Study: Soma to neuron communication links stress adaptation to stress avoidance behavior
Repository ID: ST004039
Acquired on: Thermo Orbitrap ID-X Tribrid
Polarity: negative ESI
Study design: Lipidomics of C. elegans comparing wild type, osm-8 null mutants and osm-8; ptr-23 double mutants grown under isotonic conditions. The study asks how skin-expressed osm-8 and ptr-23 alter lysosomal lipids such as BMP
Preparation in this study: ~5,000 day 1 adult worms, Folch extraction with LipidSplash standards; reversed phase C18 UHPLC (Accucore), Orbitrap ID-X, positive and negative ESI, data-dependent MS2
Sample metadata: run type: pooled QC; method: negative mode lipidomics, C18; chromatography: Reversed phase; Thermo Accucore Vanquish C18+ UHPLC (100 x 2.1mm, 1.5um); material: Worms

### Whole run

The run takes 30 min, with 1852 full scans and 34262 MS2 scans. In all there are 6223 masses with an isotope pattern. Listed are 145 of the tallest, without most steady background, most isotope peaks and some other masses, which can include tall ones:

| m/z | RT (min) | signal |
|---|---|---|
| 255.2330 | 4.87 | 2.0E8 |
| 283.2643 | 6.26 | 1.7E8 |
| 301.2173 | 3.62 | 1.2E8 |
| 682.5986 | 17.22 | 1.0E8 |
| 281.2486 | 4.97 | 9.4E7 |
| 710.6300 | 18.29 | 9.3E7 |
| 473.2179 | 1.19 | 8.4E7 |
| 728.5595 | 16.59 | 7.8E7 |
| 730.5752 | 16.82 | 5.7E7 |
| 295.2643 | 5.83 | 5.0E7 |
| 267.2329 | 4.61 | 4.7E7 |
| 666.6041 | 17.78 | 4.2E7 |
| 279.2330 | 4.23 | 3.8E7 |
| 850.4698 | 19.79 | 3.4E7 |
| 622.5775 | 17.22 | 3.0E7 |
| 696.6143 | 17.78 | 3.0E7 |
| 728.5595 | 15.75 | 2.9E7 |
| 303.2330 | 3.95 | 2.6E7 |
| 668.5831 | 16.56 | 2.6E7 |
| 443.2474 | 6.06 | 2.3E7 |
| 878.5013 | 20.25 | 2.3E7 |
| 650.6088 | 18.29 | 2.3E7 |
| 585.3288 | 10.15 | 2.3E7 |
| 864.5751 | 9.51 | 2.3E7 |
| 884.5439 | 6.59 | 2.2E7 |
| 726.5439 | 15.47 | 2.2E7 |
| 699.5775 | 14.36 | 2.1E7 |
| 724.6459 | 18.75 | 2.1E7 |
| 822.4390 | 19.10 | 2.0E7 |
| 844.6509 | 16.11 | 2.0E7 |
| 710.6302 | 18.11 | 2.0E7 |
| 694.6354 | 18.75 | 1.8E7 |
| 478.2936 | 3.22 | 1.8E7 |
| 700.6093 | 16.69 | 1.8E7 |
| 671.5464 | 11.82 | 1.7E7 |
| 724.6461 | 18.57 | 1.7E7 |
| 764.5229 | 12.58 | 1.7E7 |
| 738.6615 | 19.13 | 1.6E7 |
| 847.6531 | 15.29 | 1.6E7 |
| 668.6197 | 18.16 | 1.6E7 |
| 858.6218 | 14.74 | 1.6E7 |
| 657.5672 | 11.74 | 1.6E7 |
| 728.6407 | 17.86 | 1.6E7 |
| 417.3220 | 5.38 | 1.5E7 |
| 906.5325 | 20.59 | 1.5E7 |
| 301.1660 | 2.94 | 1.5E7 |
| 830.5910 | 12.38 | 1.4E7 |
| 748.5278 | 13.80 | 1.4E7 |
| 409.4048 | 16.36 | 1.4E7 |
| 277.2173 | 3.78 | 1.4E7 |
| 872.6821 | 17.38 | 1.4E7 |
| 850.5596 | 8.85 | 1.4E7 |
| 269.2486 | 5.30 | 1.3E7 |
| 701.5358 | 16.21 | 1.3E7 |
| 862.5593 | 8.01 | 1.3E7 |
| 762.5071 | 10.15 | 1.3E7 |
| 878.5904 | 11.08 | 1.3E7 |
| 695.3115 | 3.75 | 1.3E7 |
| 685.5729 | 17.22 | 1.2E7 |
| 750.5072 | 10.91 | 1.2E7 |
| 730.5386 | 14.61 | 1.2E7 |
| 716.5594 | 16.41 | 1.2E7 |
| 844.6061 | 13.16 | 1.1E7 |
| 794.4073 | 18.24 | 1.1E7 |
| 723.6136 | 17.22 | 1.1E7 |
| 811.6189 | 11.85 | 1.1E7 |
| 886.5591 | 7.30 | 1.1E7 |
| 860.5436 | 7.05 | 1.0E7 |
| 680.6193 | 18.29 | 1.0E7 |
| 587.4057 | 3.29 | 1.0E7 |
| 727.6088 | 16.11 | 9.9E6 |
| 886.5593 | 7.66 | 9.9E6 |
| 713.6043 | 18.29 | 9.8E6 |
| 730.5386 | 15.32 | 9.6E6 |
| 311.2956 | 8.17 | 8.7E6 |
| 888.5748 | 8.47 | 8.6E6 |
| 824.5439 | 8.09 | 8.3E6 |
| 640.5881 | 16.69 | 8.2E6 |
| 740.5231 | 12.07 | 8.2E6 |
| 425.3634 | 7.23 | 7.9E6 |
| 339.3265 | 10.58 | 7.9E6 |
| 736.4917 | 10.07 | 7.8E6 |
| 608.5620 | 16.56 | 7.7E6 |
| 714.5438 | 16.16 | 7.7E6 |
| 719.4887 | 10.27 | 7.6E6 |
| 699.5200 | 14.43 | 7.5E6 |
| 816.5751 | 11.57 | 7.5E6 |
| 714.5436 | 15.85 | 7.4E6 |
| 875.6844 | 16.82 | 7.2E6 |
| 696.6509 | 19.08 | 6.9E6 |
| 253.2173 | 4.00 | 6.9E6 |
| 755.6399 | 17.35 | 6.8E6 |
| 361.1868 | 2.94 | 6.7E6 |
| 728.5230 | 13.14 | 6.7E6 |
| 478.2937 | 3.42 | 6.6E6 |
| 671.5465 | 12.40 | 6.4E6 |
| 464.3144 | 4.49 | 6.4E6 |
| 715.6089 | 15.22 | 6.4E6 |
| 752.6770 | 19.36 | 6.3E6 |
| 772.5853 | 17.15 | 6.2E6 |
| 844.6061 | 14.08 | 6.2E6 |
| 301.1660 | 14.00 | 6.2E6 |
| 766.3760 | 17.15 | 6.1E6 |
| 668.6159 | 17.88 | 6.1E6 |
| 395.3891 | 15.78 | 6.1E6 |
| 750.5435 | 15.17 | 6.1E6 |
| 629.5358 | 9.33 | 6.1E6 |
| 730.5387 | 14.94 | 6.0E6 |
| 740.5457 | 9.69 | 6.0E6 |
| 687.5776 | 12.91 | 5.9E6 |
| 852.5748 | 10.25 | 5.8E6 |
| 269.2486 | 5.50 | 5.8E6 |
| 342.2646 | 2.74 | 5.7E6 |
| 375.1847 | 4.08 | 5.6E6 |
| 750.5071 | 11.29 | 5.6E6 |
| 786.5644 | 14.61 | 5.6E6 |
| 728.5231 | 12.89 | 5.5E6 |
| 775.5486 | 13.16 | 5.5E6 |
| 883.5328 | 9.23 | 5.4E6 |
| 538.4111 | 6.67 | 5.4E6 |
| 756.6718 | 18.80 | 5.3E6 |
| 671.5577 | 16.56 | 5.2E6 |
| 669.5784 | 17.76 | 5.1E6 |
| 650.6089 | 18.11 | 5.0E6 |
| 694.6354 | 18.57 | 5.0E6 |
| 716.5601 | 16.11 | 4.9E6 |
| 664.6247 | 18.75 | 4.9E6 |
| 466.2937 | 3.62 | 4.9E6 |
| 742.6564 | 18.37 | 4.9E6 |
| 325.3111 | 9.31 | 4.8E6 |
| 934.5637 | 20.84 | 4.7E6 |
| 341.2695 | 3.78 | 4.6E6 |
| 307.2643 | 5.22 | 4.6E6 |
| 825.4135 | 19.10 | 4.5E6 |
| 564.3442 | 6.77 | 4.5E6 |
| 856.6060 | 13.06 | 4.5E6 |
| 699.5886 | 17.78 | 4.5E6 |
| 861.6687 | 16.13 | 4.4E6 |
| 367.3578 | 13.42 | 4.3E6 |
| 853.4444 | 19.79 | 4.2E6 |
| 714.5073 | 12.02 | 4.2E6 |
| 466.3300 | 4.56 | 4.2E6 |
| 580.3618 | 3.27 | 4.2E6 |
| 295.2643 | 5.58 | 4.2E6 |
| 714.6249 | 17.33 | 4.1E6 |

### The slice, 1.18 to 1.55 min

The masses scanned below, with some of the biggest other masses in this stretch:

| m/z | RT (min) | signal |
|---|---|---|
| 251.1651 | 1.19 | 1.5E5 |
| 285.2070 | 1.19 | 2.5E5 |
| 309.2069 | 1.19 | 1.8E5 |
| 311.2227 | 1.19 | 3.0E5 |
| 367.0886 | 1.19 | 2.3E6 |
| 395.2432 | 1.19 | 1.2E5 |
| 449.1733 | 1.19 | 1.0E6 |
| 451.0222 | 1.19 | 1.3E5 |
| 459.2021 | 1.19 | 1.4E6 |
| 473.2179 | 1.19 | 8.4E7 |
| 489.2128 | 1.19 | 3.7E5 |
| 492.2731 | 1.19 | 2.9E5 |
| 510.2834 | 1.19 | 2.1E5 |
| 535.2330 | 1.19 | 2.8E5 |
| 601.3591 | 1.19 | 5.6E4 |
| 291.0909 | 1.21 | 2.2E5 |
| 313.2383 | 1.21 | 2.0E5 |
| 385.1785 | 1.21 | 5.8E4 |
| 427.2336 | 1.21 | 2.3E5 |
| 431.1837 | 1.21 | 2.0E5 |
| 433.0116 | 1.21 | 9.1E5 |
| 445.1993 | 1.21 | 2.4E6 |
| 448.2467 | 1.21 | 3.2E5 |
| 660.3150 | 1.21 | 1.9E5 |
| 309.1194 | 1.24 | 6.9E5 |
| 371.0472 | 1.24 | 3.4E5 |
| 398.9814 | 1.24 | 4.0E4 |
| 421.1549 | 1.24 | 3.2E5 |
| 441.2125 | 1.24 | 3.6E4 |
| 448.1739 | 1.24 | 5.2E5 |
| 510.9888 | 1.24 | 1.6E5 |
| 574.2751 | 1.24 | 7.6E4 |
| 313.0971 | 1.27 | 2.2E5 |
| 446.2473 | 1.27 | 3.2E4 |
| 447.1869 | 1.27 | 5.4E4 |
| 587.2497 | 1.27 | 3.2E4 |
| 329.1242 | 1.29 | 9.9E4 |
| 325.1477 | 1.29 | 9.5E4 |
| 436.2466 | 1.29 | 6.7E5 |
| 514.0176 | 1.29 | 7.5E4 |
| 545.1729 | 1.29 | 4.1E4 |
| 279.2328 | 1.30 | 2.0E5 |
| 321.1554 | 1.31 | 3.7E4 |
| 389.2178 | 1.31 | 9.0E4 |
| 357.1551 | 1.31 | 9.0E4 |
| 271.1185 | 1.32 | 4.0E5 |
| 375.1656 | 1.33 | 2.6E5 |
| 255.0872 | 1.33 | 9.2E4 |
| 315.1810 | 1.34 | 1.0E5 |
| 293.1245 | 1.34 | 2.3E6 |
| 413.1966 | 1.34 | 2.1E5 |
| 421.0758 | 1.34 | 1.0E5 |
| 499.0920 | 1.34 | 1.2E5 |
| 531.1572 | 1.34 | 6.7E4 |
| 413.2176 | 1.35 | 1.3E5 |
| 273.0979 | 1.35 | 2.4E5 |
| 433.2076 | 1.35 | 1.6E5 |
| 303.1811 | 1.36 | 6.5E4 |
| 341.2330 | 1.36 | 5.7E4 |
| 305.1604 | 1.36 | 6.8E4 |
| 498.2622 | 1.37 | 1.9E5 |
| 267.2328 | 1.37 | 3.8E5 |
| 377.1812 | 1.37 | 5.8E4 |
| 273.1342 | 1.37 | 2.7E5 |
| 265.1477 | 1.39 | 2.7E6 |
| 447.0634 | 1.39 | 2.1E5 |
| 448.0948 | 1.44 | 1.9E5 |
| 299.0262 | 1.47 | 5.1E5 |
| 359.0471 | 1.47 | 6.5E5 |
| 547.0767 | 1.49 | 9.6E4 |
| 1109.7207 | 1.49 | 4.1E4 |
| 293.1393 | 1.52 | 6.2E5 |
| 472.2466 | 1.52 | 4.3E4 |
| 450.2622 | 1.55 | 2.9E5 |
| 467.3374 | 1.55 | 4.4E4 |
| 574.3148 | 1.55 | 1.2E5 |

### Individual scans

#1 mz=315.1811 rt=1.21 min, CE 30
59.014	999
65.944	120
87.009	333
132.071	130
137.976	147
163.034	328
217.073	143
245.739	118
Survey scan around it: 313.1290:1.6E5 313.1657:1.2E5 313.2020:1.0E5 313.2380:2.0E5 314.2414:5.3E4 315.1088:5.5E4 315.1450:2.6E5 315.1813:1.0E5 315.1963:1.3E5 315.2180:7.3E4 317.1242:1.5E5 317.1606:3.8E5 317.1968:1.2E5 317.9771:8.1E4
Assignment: Ion formula C16H27O6-; adduct and structure open. A better scan would help confirm this. Confidence 0.97. The spectrum may be mixed.
Peak formulas, by exact mass:
59.014: C2H3O2-
87.009: C3H3O3-

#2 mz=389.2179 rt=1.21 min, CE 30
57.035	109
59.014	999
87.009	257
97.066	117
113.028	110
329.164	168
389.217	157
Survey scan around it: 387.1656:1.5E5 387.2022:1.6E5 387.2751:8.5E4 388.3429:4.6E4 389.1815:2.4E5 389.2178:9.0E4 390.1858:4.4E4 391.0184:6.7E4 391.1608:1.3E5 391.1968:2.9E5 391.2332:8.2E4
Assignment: Best ion formula, uncertain: C19H33O8-. Confidence 0.82. The spectrum may be mixed.
Peak formulas, by exact mass:
57.035: C3H5O-
59.014: C2H3O2-
87.009: C3H3O3-
97.066: C6H9O-
389.217: C19H33O8- (precursor)

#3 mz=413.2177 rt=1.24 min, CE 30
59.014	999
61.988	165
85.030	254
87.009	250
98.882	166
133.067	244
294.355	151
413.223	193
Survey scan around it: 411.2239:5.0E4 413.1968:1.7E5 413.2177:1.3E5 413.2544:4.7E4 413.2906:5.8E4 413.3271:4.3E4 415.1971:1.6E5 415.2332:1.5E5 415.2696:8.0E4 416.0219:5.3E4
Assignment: Best ion formula, uncertain: C21H33O8-. A better scan would help confirm this. Confidence 0.71. The spectrum may be mixed.
Peak formulas, by exact mass:
59.014: C2H3O2-
85.030: C4H5O2-
87.009: C3H3O3-
133.067: C9H9O-

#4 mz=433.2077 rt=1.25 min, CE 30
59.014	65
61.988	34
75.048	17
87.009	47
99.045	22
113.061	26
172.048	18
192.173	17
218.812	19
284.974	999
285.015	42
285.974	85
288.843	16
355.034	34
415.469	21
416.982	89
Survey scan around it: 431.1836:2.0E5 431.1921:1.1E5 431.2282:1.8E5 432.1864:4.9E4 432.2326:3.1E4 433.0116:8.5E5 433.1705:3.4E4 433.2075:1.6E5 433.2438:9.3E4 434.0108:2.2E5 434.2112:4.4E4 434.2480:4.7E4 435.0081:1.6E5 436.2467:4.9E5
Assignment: Best ion formula, uncertain: C20H33O10-. Another ion of the same compound would help confirm this. Much of the strong signal is not assigned to this ion. The spectrum may be mixed.

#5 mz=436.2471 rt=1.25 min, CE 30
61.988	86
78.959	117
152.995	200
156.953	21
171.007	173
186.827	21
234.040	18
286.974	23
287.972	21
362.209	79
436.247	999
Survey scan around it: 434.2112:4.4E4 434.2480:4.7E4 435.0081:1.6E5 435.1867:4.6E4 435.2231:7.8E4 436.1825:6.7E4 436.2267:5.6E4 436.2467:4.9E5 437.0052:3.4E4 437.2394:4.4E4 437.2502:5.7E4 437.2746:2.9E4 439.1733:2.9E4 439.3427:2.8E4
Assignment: Best ion formula, uncertain: C20H39NO7P-. Confidence 0.73. Likely class: Glycerophospholipids.
Peak formulas, by exact mass:
78.959: O3P-
152.995: C3H6O5P-
171.007: C3H8O6P-
362.209: C17H33NO5P- (C3H6O2 lost)
436.247: C20H39NO7P- (precursor)

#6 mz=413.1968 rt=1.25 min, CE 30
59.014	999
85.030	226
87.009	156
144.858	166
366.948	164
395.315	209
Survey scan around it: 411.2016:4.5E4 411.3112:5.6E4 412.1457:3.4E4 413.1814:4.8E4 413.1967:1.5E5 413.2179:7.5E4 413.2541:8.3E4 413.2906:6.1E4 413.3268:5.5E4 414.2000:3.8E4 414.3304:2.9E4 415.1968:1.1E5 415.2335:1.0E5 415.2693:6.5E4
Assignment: Best ion formula, uncertain: C24H29O6-. A better scan would help confirm this. Confidence 0.83. The spectrum may be mixed.
Peak formulas, by exact mass:
59.014: C2H3O2-
85.030: C4H5O2-
87.009: C3H3O3-

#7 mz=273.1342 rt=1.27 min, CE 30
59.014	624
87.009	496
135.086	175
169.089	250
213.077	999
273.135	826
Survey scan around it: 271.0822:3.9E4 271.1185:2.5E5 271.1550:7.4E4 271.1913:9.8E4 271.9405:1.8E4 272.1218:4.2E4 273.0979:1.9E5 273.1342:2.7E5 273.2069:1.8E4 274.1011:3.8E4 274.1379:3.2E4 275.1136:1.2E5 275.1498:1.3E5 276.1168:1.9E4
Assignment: Ion formula C13H21O6-; adduct and structure open. Confidence 0.99.
Peak formulas, by exact mass:
59.014: C2H3O2-
87.009: C3H3O3- (C10H18O3 lost)
213.077: C10H13O5- (C3H8O lost)
273.135: C13H21O6- (precursor)

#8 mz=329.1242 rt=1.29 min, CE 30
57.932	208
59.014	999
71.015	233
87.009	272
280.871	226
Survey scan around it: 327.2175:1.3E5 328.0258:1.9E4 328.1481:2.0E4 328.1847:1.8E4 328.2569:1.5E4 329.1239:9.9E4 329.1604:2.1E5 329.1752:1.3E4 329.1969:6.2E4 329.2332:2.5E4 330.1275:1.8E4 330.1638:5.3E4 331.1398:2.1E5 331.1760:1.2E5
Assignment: Ion formula C15H21O8-; adduct and structure open. Confidence 0.94.
Peak formulas, by exact mass:
59.014: C2H3O2-
87.009: C3H3O3-

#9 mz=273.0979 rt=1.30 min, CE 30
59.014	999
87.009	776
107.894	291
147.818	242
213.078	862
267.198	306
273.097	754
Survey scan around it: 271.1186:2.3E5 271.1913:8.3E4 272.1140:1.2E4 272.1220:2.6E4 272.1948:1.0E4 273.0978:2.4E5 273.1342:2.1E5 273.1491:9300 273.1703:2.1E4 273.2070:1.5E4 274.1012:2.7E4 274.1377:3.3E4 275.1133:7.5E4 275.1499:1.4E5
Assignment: Ion formula C12H17O7-; adduct and structure open. Confidence 0.99.
Peak formulas, by exact mass:
59.014: C2H3O2-
87.009: C3H3O3- (C9H14O4 lost)
213.078: C10H13O5- (C2H4O2 lost)
273.097: C12H17O7- (precursor)

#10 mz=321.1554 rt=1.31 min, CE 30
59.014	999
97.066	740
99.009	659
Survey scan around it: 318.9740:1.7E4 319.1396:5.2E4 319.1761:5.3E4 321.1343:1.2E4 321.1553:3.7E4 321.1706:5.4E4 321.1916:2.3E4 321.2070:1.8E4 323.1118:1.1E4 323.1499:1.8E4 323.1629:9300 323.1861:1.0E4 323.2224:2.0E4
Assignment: Ion formula C14H25O8-; adduct and structure open. Confidence 0.93.
Peak formulas, by exact mass:
59.014: C2H3O2-
97.066: C6H9O-
99.009: C4H3O3-

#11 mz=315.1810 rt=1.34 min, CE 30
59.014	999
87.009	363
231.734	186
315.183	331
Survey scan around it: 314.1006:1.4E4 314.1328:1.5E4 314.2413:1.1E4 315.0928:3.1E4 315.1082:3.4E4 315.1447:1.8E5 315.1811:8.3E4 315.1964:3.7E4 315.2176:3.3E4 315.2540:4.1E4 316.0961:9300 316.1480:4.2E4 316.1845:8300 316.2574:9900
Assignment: Ion formula C16H27O6-; adduct and structure open. Confidence 0.91.
Peak formulas, by exact mass:
59.014: C2H3O2-
87.009: C3H3O3-
315.183: C16H27O6- (precursor)

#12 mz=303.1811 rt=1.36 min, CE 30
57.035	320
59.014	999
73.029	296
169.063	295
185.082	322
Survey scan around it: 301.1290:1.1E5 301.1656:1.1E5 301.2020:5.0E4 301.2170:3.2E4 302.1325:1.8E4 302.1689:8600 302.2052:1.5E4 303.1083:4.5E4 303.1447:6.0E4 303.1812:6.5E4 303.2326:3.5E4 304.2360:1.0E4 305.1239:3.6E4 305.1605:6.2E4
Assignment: Ion formula C15H27O6-; adduct and structure open. Confidence 0.99.
Peak formulas, by exact mass:
57.035: C3H5O-
59.014: C2H3O2-
73.029: C3H5O2-
185.082: C9H13O4- (C6H14O2 lost)

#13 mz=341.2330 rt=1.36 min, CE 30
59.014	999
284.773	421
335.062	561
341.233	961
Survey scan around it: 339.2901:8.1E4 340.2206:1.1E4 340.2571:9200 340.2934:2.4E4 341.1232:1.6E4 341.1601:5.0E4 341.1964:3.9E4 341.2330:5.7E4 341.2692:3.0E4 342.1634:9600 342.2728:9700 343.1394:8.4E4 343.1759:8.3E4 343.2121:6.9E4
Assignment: Ion formula C19H33O5-; adduct and structure open. Confidence 0.92.
Peak formulas, by exact mass:
59.014: C2H3O2-
341.233: C19H33O5- (precursor)

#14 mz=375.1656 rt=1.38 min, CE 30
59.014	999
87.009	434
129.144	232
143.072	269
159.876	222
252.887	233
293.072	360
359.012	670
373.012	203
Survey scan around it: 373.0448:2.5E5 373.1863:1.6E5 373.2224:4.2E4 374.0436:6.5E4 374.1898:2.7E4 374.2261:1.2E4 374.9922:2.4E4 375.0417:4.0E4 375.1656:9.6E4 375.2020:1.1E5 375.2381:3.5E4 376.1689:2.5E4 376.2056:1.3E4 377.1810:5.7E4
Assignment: Best ion formula, uncertain: C17H27O9-. A better scan would help confirm this. Much of the strong signal is not assigned to this ion. The spectrum may be mixed.

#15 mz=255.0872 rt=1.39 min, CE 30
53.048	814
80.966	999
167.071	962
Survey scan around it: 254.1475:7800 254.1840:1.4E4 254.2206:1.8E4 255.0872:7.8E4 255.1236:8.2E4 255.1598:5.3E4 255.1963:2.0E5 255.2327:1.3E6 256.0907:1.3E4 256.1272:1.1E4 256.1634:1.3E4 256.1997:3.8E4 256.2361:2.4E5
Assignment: Ion formula C12H15O6-; adduct and structure open. A better scan would help confirm this. The spectrum may be mixed.

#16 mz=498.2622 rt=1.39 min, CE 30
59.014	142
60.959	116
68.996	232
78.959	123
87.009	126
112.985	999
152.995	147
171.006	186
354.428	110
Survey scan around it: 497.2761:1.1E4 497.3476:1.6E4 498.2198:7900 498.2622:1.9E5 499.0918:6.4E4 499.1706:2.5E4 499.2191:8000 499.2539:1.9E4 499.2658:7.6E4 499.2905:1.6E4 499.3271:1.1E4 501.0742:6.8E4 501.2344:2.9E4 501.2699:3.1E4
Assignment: Best ion formula, uncertain: C25H41NO7P-. A better scan would help confirm this. Much of the strong signal is not assigned to this ion.

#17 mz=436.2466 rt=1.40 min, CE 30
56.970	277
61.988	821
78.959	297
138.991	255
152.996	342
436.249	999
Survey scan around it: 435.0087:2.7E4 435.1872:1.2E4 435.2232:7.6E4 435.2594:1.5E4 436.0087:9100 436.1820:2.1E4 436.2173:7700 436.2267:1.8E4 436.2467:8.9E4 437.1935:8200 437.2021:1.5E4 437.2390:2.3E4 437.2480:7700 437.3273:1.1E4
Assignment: Best ion formula, uncertain: C20H39NO7P-. A better scan would help confirm this. Confidence 0.72.
Peak formulas, by exact mass:
78.959: O3P-
152.996: C3H6O5P-
436.249: C20H39NO7P- (precursor)

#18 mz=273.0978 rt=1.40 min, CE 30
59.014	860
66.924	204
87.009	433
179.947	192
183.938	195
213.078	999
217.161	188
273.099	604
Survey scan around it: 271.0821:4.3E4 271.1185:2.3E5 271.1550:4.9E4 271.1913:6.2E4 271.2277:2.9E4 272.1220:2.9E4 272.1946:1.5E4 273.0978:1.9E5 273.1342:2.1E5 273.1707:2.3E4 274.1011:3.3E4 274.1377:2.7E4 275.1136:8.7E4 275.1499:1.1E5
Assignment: Ion formula C12H17O7-; adduct and structure open. The spectrum may be mixed.

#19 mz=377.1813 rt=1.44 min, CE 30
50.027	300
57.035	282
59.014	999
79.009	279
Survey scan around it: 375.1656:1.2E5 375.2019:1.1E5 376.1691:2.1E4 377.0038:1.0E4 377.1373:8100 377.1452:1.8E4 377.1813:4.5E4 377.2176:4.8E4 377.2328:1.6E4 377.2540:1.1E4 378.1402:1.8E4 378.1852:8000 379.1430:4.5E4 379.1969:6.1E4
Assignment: Ion formula C17H29O9-; adduct and structure open. Confidence 0.91.
Peak formulas, by exact mass:
57.035: C3H5O-
59.014: C2H3O2-

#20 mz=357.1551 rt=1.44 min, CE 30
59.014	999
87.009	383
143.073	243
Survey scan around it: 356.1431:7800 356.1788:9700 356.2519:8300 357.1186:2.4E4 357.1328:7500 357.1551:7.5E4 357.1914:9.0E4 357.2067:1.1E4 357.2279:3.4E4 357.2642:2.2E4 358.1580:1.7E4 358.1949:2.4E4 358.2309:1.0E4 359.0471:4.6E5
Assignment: Ion formula C17H25O8-; adduct and structure open. Confidence 0.96.
Peak formulas, by exact mass:
59.014: C2H3O2-
87.009: C3H3O3-

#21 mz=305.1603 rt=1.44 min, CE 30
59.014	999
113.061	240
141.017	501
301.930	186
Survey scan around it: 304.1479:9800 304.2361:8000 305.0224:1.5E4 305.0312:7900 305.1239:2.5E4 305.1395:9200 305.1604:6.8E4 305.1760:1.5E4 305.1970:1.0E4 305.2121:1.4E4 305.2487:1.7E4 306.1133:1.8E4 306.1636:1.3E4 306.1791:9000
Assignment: Best ion formula, uncertain: C14H25O7-. A better scan would help confirm this. Confidence 0.83. The spectrum may be mixed.
Peak formulas, by exact mass:
59.014: C2H3O2-
113.061: C6H9O2- (C8H16O5 lost)

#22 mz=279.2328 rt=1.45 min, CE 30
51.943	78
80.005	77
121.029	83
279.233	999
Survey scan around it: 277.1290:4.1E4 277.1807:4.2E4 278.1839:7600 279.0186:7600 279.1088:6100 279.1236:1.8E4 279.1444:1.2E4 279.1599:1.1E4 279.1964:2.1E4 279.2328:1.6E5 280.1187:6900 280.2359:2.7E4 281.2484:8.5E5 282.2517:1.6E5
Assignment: Ion formula C18H31O2-; adduct and structure open. Another ion of the same compound would help confirm this.

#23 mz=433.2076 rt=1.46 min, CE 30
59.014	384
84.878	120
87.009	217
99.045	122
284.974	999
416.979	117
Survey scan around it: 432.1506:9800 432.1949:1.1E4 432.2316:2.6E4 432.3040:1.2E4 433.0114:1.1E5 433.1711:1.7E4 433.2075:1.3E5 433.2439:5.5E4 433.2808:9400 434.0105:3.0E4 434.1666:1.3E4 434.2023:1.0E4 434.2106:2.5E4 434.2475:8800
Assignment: Best ion formula, uncertain: C20H33O10-. A better scan would help confirm this. Much of the strong signal is not assigned to this ion. The spectrum may be mixed.

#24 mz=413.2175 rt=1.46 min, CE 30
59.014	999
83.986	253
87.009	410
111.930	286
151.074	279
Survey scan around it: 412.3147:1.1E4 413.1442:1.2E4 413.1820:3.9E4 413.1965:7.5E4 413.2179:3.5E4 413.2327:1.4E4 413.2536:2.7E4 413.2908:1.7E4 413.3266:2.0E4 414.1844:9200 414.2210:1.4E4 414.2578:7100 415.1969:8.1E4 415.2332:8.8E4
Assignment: Best ion formula, uncertain: C21H33O8-. Confidence 0.77. The spectrum may be mixed.
Peak formulas, by exact mass:
59.014: C2H3O2-
83.986: C3O3-•
87.009: C3H3O3-

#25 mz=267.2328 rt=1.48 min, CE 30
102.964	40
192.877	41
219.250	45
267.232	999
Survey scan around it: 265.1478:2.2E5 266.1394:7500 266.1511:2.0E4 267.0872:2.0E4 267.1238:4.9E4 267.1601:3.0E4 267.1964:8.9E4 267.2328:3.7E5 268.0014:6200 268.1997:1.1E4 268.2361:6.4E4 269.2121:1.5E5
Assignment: Ion formula C17H31O2-; adduct and structure open. A better scan would help confirm this.

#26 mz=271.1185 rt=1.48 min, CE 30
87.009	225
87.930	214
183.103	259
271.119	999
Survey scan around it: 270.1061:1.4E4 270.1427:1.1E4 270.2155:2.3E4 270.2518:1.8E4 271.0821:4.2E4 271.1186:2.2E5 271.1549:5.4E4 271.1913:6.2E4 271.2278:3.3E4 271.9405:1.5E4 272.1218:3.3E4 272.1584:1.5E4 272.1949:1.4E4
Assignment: Ion formula C13H19O6-; adduct and structure open. Confidence 0.97.
Peak formulas, by exact mass:
87.009: C3H3O3- (C10H16O3 lost)
183.103: C10H15O3- (C3H4O3 lost)
271.119: C13H19O6- (precursor)

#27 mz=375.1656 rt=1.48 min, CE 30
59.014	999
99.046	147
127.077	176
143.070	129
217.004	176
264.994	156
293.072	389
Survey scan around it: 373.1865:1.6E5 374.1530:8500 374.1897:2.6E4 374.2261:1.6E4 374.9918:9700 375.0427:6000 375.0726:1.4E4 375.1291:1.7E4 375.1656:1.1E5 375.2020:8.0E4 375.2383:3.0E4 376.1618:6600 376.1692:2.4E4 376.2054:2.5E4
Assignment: Best ion formula, uncertain: C17H27O9-. Confidence 0.89. The spectrum may be mixed.
Peak formulas, by exact mass:
59.014: C2H3O2-
99.046: C5H7O2-
127.077: C7H11O2-

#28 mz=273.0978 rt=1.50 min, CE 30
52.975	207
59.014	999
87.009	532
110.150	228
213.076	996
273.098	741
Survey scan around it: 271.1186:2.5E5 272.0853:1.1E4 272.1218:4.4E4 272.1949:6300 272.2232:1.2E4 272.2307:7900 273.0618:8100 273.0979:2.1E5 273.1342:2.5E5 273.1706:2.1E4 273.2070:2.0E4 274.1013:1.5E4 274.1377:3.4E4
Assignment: Ion formula C12H17O7-; adduct and structure open. Confidence 0.94.
Peak formulas, by exact mass:
59.014: C2H3O2-
87.009: C3H3O3- (C9H14O4 lost)
213.076: C10H13O5- (C2H4O2 lost)
273.098: C12H17O7- (precursor)

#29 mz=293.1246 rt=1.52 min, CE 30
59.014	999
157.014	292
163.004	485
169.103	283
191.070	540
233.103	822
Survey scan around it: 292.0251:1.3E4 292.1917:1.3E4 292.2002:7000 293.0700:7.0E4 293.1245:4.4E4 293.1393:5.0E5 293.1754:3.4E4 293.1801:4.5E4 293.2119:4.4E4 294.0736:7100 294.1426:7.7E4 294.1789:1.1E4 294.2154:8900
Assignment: Best ion formula, uncertain: C12H21O8-. Another ion of the same compound would help confirm this. Confidence 0.65. The spectrum may be mixed.
Peak formulas, by exact mass:
59.014: C2H3O2-
157.014: C6H5O5-
191.070: C11H11O3-
233.103: C10H17O6- (C2H4O2 lost)

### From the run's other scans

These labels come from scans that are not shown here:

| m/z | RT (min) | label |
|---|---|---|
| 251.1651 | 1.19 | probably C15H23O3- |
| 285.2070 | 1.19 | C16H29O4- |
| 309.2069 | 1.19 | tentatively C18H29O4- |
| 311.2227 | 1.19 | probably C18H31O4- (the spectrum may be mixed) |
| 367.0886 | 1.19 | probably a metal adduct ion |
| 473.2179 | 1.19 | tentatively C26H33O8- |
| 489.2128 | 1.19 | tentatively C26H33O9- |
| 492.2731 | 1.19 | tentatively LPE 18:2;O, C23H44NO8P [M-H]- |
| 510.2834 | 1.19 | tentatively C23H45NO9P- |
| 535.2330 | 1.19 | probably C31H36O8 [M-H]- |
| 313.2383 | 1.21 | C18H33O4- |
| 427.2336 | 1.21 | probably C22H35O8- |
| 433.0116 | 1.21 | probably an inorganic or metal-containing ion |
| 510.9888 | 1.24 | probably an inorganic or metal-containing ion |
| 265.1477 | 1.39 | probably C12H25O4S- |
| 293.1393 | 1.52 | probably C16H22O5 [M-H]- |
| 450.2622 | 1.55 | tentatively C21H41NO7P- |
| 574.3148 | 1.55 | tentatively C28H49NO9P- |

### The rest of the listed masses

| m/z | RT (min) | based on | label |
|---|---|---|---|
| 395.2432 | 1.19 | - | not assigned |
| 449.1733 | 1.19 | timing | probably [M+Cl]- of the molecule that gives 473.2179 (tentatively C24H30O6) |
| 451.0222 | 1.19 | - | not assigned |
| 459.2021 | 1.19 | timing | probably [M+HCOO]- of the molecule that gives 473.2179 (tentatively C24H30O6) |
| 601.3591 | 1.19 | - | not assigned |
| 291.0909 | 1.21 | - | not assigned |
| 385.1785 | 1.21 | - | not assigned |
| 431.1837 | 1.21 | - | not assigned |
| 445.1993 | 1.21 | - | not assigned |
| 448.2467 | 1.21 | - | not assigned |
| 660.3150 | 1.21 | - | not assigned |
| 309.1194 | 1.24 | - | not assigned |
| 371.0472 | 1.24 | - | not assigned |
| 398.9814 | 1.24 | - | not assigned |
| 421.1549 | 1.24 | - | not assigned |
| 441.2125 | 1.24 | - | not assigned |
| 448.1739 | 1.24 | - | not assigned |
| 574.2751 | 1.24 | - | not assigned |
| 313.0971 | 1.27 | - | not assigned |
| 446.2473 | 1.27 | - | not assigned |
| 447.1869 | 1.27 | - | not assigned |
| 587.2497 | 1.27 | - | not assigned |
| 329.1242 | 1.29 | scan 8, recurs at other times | C15H21O8- (perhaps background, or a peak's tail) |
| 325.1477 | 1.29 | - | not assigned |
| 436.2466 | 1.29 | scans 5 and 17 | tentatively C20H39NO7P- |
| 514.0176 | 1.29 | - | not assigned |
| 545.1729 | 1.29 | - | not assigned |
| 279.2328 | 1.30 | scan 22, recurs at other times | probably C18H31O2- (perhaps background, or a peak's tail) |
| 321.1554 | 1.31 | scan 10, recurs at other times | C14H25O8- (perhaps background, or a peak's tail) |
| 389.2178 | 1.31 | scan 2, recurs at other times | tentatively C19H33O8- (the spectrum may be mixed) (perhaps background, or a peak's tail) |
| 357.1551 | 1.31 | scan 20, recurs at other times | C17H25O8- (perhaps background, or a peak's tail) |
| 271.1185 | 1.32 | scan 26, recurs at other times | C13H19O6- (perhaps background, or a peak's tail) |
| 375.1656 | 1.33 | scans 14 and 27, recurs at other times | tentatively C17H27O9- (the spectrum may be mixed) (perhaps background, or a peak's tail) |
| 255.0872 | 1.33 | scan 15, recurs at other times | probably C12H15O6- (the spectrum may be mixed) (perhaps background, or a peak's tail) |
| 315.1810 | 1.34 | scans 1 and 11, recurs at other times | probably C16H27O6- (the spectrum may be mixed) (perhaps background, or a peak's tail) |
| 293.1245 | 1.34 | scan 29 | tentatively C12H21O8- (the spectrum may be mixed) |
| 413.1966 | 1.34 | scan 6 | tentatively C24H29O6- (the spectrum may be mixed) |
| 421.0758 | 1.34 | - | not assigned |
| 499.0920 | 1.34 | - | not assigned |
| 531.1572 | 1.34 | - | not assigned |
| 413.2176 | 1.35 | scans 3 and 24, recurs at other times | tentatively C21H33O8- (the spectrum may be mixed) (perhaps background, or a peak's tail) |
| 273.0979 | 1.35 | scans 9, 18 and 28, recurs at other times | C12H17O7- (perhaps background, or a peak's tail) |
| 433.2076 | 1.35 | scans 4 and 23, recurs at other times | tentatively C20H33O10- (the spectrum may be mixed) (perhaps background, or a peak's tail) |
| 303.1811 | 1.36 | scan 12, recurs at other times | C15H27O6- (perhaps background, or a peak's tail) |
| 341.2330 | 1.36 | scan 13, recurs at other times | C19H33O5- (perhaps background, or a peak's tail) |
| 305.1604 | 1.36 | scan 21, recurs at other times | tentatively C14H25O7- (the spectrum may be mixed) (perhaps background, or a peak's tail) |
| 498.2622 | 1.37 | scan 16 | tentatively C25H41NO7P- (the spectrum may be mixed) |
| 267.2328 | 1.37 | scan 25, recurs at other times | probably C17H31O2- (perhaps background, or a peak's tail) |
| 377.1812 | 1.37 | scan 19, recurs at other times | C17H29O9- (perhaps background, or a peak's tail) |
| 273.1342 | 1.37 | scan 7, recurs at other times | C13H21O6- (perhaps background, or a peak's tail) |
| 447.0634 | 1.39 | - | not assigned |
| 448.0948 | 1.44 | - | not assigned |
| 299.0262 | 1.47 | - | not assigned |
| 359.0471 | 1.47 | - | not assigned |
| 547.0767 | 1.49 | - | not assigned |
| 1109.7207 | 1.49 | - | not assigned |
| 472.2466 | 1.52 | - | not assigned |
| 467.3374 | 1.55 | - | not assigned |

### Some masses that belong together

- At 1.19 min, 3 masses probably come from one molecule, C24H30O6: 473.2179 [M+CH3COO]-, 459.2021 [M+HCOO]- and 449.1733 [M+Cl]-.